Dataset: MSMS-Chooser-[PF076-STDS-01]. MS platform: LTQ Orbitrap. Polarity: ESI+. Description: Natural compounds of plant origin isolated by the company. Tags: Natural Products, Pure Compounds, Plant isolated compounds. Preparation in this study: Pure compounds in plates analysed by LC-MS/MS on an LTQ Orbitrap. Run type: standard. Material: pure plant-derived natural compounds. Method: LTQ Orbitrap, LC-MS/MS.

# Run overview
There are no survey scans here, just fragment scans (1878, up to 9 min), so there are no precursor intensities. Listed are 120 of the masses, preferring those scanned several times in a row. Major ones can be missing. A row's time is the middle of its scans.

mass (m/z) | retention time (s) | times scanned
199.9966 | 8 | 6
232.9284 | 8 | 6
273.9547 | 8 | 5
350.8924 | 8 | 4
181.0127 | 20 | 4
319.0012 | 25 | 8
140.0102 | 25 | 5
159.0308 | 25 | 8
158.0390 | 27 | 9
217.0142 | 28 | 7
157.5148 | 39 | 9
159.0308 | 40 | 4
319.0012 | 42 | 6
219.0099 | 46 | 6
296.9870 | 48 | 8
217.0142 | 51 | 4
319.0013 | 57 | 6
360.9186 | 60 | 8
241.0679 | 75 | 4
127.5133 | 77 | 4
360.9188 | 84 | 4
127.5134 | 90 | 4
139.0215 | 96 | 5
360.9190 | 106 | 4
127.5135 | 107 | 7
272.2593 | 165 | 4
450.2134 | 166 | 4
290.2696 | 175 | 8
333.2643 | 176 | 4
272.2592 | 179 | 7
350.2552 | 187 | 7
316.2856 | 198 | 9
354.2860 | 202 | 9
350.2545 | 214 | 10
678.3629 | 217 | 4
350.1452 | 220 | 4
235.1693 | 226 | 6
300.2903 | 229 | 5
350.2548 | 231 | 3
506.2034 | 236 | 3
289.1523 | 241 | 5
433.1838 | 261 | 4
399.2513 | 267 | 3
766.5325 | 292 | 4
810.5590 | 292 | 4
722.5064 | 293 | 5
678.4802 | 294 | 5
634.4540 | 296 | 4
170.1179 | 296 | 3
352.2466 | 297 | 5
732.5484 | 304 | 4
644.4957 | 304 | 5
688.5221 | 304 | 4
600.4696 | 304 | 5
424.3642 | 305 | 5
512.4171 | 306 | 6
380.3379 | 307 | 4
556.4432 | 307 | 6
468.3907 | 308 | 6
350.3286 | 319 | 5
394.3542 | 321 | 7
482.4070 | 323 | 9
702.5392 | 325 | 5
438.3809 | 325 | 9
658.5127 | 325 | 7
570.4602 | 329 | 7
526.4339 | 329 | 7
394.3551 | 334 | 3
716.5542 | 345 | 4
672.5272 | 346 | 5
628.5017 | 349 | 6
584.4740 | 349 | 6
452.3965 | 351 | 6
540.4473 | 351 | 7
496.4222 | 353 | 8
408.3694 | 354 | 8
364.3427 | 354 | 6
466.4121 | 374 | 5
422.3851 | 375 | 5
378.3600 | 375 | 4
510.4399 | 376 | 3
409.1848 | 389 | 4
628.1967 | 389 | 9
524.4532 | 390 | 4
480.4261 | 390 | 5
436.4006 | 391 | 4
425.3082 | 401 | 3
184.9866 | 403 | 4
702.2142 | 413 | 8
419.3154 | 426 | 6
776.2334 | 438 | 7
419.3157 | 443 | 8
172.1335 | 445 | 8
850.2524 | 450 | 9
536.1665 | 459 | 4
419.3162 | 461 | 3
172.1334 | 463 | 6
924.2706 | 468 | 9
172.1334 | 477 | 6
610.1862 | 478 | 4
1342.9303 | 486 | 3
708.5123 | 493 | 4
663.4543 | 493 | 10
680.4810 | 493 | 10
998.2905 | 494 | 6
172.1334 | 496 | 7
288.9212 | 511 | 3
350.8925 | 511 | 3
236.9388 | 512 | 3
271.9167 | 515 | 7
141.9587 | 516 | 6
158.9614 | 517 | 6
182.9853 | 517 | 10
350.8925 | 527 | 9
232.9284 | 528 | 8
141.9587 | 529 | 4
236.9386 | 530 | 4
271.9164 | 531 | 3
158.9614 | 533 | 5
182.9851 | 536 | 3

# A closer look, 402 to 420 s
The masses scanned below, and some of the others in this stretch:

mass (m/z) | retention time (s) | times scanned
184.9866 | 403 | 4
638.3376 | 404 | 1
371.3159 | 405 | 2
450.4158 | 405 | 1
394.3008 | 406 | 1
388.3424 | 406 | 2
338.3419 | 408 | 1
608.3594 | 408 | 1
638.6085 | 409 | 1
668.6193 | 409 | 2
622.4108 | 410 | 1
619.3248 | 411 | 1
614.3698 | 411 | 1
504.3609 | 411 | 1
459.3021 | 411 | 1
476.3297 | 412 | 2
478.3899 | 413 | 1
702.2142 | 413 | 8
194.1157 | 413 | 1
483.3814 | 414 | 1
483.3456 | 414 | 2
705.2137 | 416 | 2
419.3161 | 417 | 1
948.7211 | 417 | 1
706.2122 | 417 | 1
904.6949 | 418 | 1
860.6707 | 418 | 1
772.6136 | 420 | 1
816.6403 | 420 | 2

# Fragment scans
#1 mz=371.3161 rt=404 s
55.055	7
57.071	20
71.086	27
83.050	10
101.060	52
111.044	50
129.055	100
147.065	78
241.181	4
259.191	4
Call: C22H42O4, seen as [M+H]+. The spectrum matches Di(2-ethylhexyl) adipate, CCCCC(CC)COC(=O)CCCCC(=O)OCC(CC)CCCC (MSI level 2).
Peaks:
55.055 C4H7+
57.071 C4H9+ (*CCCC)
71.086 C5H11+
83.050 C5H7O+
101.060 C5H9O2+
111.044 C6H7O2+
129.055 C6H9O3+
147.065 C6H11O4+
241.181 C14H25O3+ (*C(=O)CCCCC(=O)OCC(CC)CCCC)
259.191 C14H27O4+ (*OC(=O)CCCCC(=O)OCC(CC)CCCC)

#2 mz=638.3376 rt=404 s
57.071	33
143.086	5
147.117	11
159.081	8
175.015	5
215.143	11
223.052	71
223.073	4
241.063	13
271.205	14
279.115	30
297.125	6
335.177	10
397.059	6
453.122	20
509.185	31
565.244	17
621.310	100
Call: Tentatively CC(C)(C)c1ccc(OP2OCC3(CO2)COP(=O)(Oc2ccc(C(C)(C)C)cc2C(C)(C)C)OC3)c(C(C)(C)C)c1 (C33H50O7P2, [M+NH4]+).
Possible structures for C33H50O7P2 [M+NH4]+ (probability):
CC(C)(C)c1ccc(OP2OCC3(CO2)COP(=O)(Oc2ccc(C(C)(C)C)cc2C(C)(C)C)OC3)c(C(C)(C)C)c1: 54%
other: 46%
Peaks:
57.071 C4H9+
143.086 C11H11+
147.117 C11H15+
159.081 C11H11O+
175.015 C6H8O4P+
215.143 C15H19O+
241.063 C11H14O4P+
271.205 C19H27O+
297.125 C15H22O4P+
397.059 C17H19O7P2+
453.122 C21H27O7P2+
509.185 C25H35O7P2+
621.310 C33H51O7P2+

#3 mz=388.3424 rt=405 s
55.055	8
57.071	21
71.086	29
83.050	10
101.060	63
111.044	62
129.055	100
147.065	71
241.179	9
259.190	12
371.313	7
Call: Elutes with scan 1, and together they fit one molecule, C22H42O4, as [M+H]+ there and [M+NH4]+ here. So this ion is probably C22H46NO4+.
Peaks:
55.055 C4H7+
57.071 C4H9+
71.086 C5H11+
83.050 C5H7O+
101.060 C5H9O2+
111.044 C6H7O2+
129.055 C6H9O3+
147.065 C6H11O4+
259.190 C14H27O4+

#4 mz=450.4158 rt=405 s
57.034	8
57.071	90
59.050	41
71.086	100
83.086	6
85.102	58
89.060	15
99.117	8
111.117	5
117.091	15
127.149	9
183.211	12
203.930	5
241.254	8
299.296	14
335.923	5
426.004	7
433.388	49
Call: Likely formula C25H52O5 ([M+NH4]+, ion C25H56NO5+).
Possible structures for C25H52O5 [M+NH4]+ (probability):
CCCCCCCCCCCCCOCC(C)OCC(C)OCC(C)OCC(C)O (in silico): 19%
other: 81%
Peaks:
57.034 C3H5O+
57.071 C4H9+
59.050 C3H7O+
71.086 C5H11+
83.086 C6H11+
85.102 C6H13+
99.117 C7H15+
111.117 C8H15+
117.091 C6H13O2+
127.149 C9H19+
183.211 C13H27+
241.254 C16H33O+
433.388 C25H53O5+

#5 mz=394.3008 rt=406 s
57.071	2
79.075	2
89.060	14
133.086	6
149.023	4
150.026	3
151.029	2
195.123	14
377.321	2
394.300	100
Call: By mass alone: 89.060 C4H9O2+, 57.071 C4H9+.

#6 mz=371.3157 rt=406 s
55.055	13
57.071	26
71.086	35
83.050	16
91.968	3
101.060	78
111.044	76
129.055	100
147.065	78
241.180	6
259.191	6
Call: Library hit: Di(2-ethylhexyl) adipate; C22H42O4; [M+H]+; CCCCC(CC)COC(=O)CCCCC(=O)OCC(CC)CCCC.
Peaks:
55.055 C4H7+
57.071 C4H9+ (*CCCC)
71.086 C5H11+
83.050 C5H7O+
101.060 C5H9O2+
111.044 C6H7O2+
129.055 C6H9O3+
147.065 C6H11O4+
241.180 C14H25O3+ (*C(=O)CCCCC(=O)OCC(CC)CCCC)
259.191 C14H27O4+ (*OC(=O)CCCCC(=O)OCC(CC)CCCC)

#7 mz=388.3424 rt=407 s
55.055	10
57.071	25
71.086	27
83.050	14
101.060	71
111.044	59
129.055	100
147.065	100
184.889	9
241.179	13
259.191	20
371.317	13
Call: Appears at about the same time as scan 1, and the two masses fit one molecule, C22H42O4, as [M+H]+ there and [M+NH4]+ here. C22H42O4, seen as [M+NH4]+; assigned to Di(2-ethylhexyl) adipate, CCCCC(CC)COC(=O)CCCCC(=O)OCC(CC)CCCC. Class: Fatty Acyls.
Possible structures for C22H42O4 [M+NH4]+ (probability):
Di(2-ethylhexyl) adipate, CCCCC(CC)COC(=O)CCCCC(=O)OCC(CC)CCCC: 91%
other: 9%
Peaks:
55.055 C4H7+
57.071 C4H9+ (*CCCC)
71.086 C5H11+
83.050 C5H7O+
101.060 C5H9O2+
111.044 C6H7O2+
129.055 C6H9O3+
147.065 C6H11O4+
259.191 C14H27O4+ (*OC(=O)CCCCC(=O)OCC(CC)CCCC)
371.317 C22H43O4+

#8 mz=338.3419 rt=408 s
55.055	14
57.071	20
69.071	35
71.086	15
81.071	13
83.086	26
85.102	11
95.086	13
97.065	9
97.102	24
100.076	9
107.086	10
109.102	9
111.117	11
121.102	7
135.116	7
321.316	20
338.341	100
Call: C22H43NO, seen as [M+H]+: FA 22:1 amide.
Peaks:
55.055 C4H7+
57.071 C4H9+
69.071 C5H9+
71.086 C5H11+
81.071 C6H9+
83.086 C6H11+
85.102 C6H13+
95.086 C7H11+
97.065 C6H9O+
97.102 C7H13+
100.076 C5H10NO+
107.086 C8H11+
109.102 C8H13+
111.117 C8H15+
121.102 C9H13+
135.116 C10H15+
321.316 C22H41O+
338.341 C22H44NO+ (precursor)

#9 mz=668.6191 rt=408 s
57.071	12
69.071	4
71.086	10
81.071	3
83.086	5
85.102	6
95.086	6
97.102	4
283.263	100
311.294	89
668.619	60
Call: Ion formula probably C41H82NO5+.
Peaks:
57.071 C4H9+
71.086 C5H11+
83.086 C6H11+
85.102 C6H13+
95.086 C7H11+
283.263 C18H35O2+
311.294 C20H39O2+
668.619 C41H82NO5+ (precursor)

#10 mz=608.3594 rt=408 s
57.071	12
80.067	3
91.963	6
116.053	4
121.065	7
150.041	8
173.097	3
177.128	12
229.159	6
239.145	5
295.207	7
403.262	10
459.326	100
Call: By mass alone: 57.071 C4H9+. Ranked ion formulas (unconfirmed): C37H54NO2S2+, score 0.18.

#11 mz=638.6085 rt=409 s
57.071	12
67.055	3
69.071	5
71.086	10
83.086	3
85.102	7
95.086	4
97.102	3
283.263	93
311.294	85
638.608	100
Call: The ion is C40H80NO4+.
Peaks:
57.071 C4H9+
69.071 C5H9+
71.086 C5H11+
85.102 C6H13+
95.086 C7H11+
283.263 C18H35O2+
311.294 C20H39O2+
638.608 C40H80NO4+ (precursor)

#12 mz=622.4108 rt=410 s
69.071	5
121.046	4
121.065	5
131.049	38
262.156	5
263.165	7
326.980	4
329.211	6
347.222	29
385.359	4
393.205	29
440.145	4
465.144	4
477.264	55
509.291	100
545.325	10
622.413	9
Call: Ranked ion formulas (unconfirmed): C31H61NO9P+, score 0.30; C38H56NO6+, score 0.19.

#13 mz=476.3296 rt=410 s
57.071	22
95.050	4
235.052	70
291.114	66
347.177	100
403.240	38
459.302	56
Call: Tentatively bis(2,4-ditert-butylphenyl) hydrogen phosphite, CC(C)(C)c1ccc(OP(O)Oc2ccc(C(C)(C)C)cc2C(C)(C)C)c(C(C)(C)C)c1 (C28H43O3P, [M+NH4]+).
Possible structures for C28H43O3P [M+NH4]+ (probability):
bis(2,4-ditert-butylphenyl) hydrogen phosphite, CC(C)(C)c1ccc(OP(O)Oc2ccc(C(C)(C)C)cc2C(C)(C)C)c(C(C)(C)C)c1: 57%
other: 43%
Peaks:
57.071 C4H9+
235.052 C12H12O3P+
291.114 C16H20O3P+
347.177 C20H28O3P+
403.240 C24H36O3P+
459.302 C28H44O3P+

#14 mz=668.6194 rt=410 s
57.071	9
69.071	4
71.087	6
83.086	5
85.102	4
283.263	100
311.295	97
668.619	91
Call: Ion formula probably C41H82NO5+.
Peaks:
57.071 C4H9+
69.071 C5H9+
71.087 C5H11+
83.086 C6H11+
283.263 C18H35O2+
311.295 C20H39O2+
668.619 C41H82NO5+ (precursor)

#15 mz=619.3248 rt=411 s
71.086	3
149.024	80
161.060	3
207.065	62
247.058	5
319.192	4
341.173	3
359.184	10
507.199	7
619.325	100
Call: Likely formula C35H48O8 ([M+Na]+, ion C35H48NaO8+).
Possible structures for C35H48O8 [M+Na]+ (probability):
CC(C)CCCCCOC(=O)c1ccccc1C(=O)OCC(C)OC(=O)c1ccccc1C(=O)OCCCCCC(C)C: 13%
CCCCC(CC)COC(=O)c1ccccc1C(=O)OCC(C)OC(=O)c1ccccc1C(=O)OCC(CC)CCCC (in silico): 5%
other: 82%
Peaks:
149.024 C8H5O3+
247.058 C11H12NaO5+
359.184 C19H28NaO5+
507.199 C27H32NaO8+
619.325 C35H48NaO8+ (precursor)

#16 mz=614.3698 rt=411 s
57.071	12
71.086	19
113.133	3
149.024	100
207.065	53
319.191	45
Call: Comes out with scan 15, and the two masses fit one molecule, C35H48O8, as [M+Na]+ there and [M+NH4]+ here. So this ion is probably C35H52NO8+.
Possible structures for C35H48O8 [M+NH4]+ (probability):
CC(C)CCCCCOC(=O)c1ccccc1C(=O)OCC(C)OC(=O)c1ccccc1C(=O)OCCCCCC(C)C: 13%
other: 87%
Peaks:
57.071 C4H9+
71.086 C5H11+
149.024 C8H5O3+
207.065 C11H11O4+
319.191 C19H27O4+

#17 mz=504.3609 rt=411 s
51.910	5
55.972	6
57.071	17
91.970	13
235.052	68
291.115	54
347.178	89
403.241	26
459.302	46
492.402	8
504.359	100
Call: Tentatively bis(2,4-ditert-butylphenyl) ethyl phosphite, CCOP(Oc1ccc(C(C)(C)C)cc1C(C)(C)C)Oc1ccc(C(C)(C)C)cc1C(C)(C)C (C30H47O3P, [M+NH4]+).
Possible structures for C30H47O3P [M+NH4]+ (probability):
bis(2,4-ditert-butylphenyl) ethyl phosphite, CCOP(Oc1ccc(C(C)(C)C)cc1C(C)(C)C)Oc1ccc(C(C)(C)C)cc1C(C)(C)C: 62%
other: 38%
Peaks:
57.071 C4H9+
235.052 C12H12O3P+
291.115 C16H20O3P+
347.178 C20H28O3P+
403.241 C24H36O3P+
459.302 C28H44O3P+
504.359 C30H51NO3P+ (precursor)

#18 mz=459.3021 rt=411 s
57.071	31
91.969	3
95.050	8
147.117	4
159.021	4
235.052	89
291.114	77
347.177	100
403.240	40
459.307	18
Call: Elutes with scan 13, and the two masses fit one molecule, C28H43O3P, as [M+NH4]+ there and [M+H]+ here. So this ion is probably C28H44O3P+.
Peaks:
57.071 C4H9+
147.117 C11H15+
235.052 C12H12O3P+
291.114 C16H20O3P+
347.177 C20H28O3P+
403.240 C24H36O3P+
459.307 C28H44O3P+ (precursor)

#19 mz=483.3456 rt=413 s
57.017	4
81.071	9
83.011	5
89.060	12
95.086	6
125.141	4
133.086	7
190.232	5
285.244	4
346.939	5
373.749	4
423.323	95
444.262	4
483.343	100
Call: Likely formula C29H48O4 ([M+Na]+, ion C29H48NaO4+). This ion alone may not settle the call.
Peaks:
81.071 C6H9+
83.011 C2H4NaO2+
95.086 C7H11+
285.244 C17H33O3+
423.323 C27H44NaO2+
483.343 C29H48NaO4+ (precursor)

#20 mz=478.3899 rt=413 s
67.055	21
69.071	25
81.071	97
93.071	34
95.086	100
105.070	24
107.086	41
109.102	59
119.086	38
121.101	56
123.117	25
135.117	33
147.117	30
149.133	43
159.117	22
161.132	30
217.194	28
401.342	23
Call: Appears at about the same time as scan 19, and together they fit one molecule, C29H48O4, as [M+Na]+ there and [M+NH4]+ here. So this ion is probably C29H52NO4+.
Peaks:
67.055 C5H7+
69.071 C5H9+
81.071 C6H9+
93.071 C7H9+
95.086 C7H11+
105.070 C8H9+
107.086 C8H11+
109.102 C8H13+
119.086 C9H11+
121.101 C9H13+
123.117 C9H15+
135.117 C10H15+
147.117 C11H15+
149.133 C11H17+
159.117 C12H15+
161.132 C12H17+
217.194 C16H25+
401.342 C27H45O2+

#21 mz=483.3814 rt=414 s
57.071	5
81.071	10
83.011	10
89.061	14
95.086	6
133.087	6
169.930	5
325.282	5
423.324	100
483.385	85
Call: By mass alone: 95.086 C7H11+, 89.061 C4H9O2+, 81.071 C6H9+.

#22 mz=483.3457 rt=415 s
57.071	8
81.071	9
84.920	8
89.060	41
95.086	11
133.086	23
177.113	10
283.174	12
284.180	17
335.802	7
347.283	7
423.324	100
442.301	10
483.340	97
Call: Mass differences fit C2H4O2 to 423.324. By mass alone: 95.086 C7H11+, 89.060 C4H9O2+, 81.071 C6H9+, 57.071 C4H9+.

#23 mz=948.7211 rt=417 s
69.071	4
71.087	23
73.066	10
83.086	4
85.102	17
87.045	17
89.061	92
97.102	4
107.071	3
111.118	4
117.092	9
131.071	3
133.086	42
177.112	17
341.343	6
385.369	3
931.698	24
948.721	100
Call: Likely formula C48H98O16 ([M+NH4]+, ion C48H102NO16+).
Possible structures for C48H98O16 [M+NH4]+ (probability):
CCCCCCCCCCCCCCCCCCOCCOCCOCCOCCOCCOCCOCCOCCOCCOCCOCCOCCOCCOCCOCCO: 48%
other: 52%
Peaks:
71.087 C5H11+
73.066 C4H9O+
83.086 C6H11+
85.102 C6H13+
87.045 C4H7O2+
89.061 C4H9O2+
97.102 C7H13+
111.118 C8H15+
117.092 C6H13O2+
133.086 C6H13O3+
177.112 C8H17O4+
341.343 C22H45O2+
931.698 C48H99O16+
948.721 C48H102NO16+ (precursor)

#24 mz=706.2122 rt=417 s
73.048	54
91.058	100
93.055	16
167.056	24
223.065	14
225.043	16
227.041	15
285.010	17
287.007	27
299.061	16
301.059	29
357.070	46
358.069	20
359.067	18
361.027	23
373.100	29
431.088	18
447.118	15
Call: By mass alone: 93.055 C3H9O3+.

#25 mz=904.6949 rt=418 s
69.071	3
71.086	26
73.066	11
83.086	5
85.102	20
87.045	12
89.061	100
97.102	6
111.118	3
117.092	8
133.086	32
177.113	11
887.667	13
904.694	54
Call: Likely formula C46H94O15 ([M+NH4]+, ion C46H98NO15+).
Possible structures for C46H94O15 [M+NH4]+ (probability):
CCCCCCCCCCCCCCCCCCOCCOCCOCCOCCOCCOCCOCCOCCOCCOCCOCCOCCOCCOCCO: 49%
other: 51%
Peaks:
71.086 C5H11+
73.066 C4H9O+
83.086 C6H11+
85.102 C6H13+
87.045 C4H7O2+
89.061 C4H9O2+
97.102 C7H13+
117.092 C6H13O2+
133.086 C6H13O3+
177.113 C8H17O4+
887.667 C46H95O15+
904.694 C46H98NO15+ (precursor)

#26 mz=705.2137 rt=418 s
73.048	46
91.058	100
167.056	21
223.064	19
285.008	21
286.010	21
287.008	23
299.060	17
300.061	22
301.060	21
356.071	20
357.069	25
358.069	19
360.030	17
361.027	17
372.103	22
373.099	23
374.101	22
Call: No confident match or formula.

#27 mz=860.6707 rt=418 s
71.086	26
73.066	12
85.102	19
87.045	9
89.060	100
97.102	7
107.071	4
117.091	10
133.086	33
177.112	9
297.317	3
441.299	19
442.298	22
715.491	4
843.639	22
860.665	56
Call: The ion is C44H94NO14+.
Peaks:
71.086 C5H11+
73.066 C4H9O+
85.102 C6H13+
87.045 C4H7O2+
89.060 C4H9O2+
97.102 C7H13+
107.071 C4H11O3+
117.091 C6H13O2+
133.086 C6H13O3+
177.112 C8H17O4+
441.299 C28H41O4+
442.298 C27H40NO4+
843.639 C44H91O14+
860.665 C44H94NO14+ (precursor)

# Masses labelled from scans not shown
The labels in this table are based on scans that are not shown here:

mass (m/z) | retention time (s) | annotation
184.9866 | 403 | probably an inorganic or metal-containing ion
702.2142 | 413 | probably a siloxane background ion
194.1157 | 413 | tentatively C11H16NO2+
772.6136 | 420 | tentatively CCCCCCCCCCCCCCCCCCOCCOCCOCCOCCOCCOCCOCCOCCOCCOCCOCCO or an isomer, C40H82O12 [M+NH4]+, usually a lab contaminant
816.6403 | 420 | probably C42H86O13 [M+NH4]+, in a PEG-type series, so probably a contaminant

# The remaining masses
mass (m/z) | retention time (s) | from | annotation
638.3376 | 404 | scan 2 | tentatively CC(C)(C)c1ccc(OP2OCC3(CO2)COP(=O)(Oc2ccc(C(C)(C)C)cc2C(C)(C)C)OC3)c(C(C)(C)C)c1, C33H50O7P2 [M+NH4]+, usually a lab contaminant
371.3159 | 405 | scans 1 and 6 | putatively Di(2-ethylhexyl) adipate, C22H42O4 [M+H]+, usually a lab contaminant
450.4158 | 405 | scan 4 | probably C25H52O5 [M+NH4]+
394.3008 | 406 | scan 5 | unassigned
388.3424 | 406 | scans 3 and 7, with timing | probably [M+NH4]+ of the molecule that gives 371.3159 (putatively Di(2-ethylhexyl) adipate), usually a lab contaminant
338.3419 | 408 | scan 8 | putatively FA 22:1 amide, C22H43NO [M+H]+, usually a lab contaminant
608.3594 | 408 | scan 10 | unassigned
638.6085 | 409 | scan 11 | C40H80NO4+
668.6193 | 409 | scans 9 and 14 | tentatively C41H82NO5+
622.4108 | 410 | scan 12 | unassigned
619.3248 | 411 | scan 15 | probably C35H48O8 [M+Na]+
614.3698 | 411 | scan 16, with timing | probably [M+NH4]+ of the molecule that gives 619.3248 (C35H48O8)
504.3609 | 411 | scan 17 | tentatively bis(2,4-ditert-butylphenyl) ethyl phosphite, C30H47O3P [M+NH4]+, usually a lab contaminant
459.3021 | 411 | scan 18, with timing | probably [M+H]+ of the molecule that gives 476.3297 (C28H43O3P), usually a lab contaminant
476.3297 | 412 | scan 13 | tentatively bis(2,4-ditert-butylphenyl) hydrogen phosphite, C28H43O3P [M+NH4]+, usually a lab contaminant
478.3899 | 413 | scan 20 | probably C29H48O4 [M+NH4]+
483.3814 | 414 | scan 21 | unassigned
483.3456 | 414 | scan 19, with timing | probably [M+Na]+ of the molecule that gives 478.3899 (C29H48O4)
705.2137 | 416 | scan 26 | unassigned
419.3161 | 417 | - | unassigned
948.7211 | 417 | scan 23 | probably C48H98O16 [M+NH4]+, in a PEG-type series, so probably a contaminant
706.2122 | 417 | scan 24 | unassigned
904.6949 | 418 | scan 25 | probably C46H94O15 [M+NH4]+, in a PEG-type series, so probably a contaminant
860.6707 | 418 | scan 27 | C44H94NO14+, in a PEG-type series, so probably a contaminant

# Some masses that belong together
- At 405 s, 2 masses probably come from one molecule, putatively Di(2-ethylhexyl) adipate (C22H42O4), usually a lab contaminant: 371.3159 [M+H]+ and 388.3424 [M+NH4]+.
- At 411 s, 2 masses probably come from one molecule, C35H48O8: 619.3248 [M+Na]+ and 614.3698 [M+NH4]+.
- At 412 s, 2 masses probably come from one molecule, tentatively bis(2,4-ditert-butylphenyl) hydrogen phosphite (C28H43O3P), usually a lab contaminant: 476.3297 [M+NH4]+ and 459.3021 [M+H]+.
- At 413 s, 2 masses probably come from one molecule, C29H48O4: 478.3899 [M+NH4]+ and 483.3456 [M+Na]+.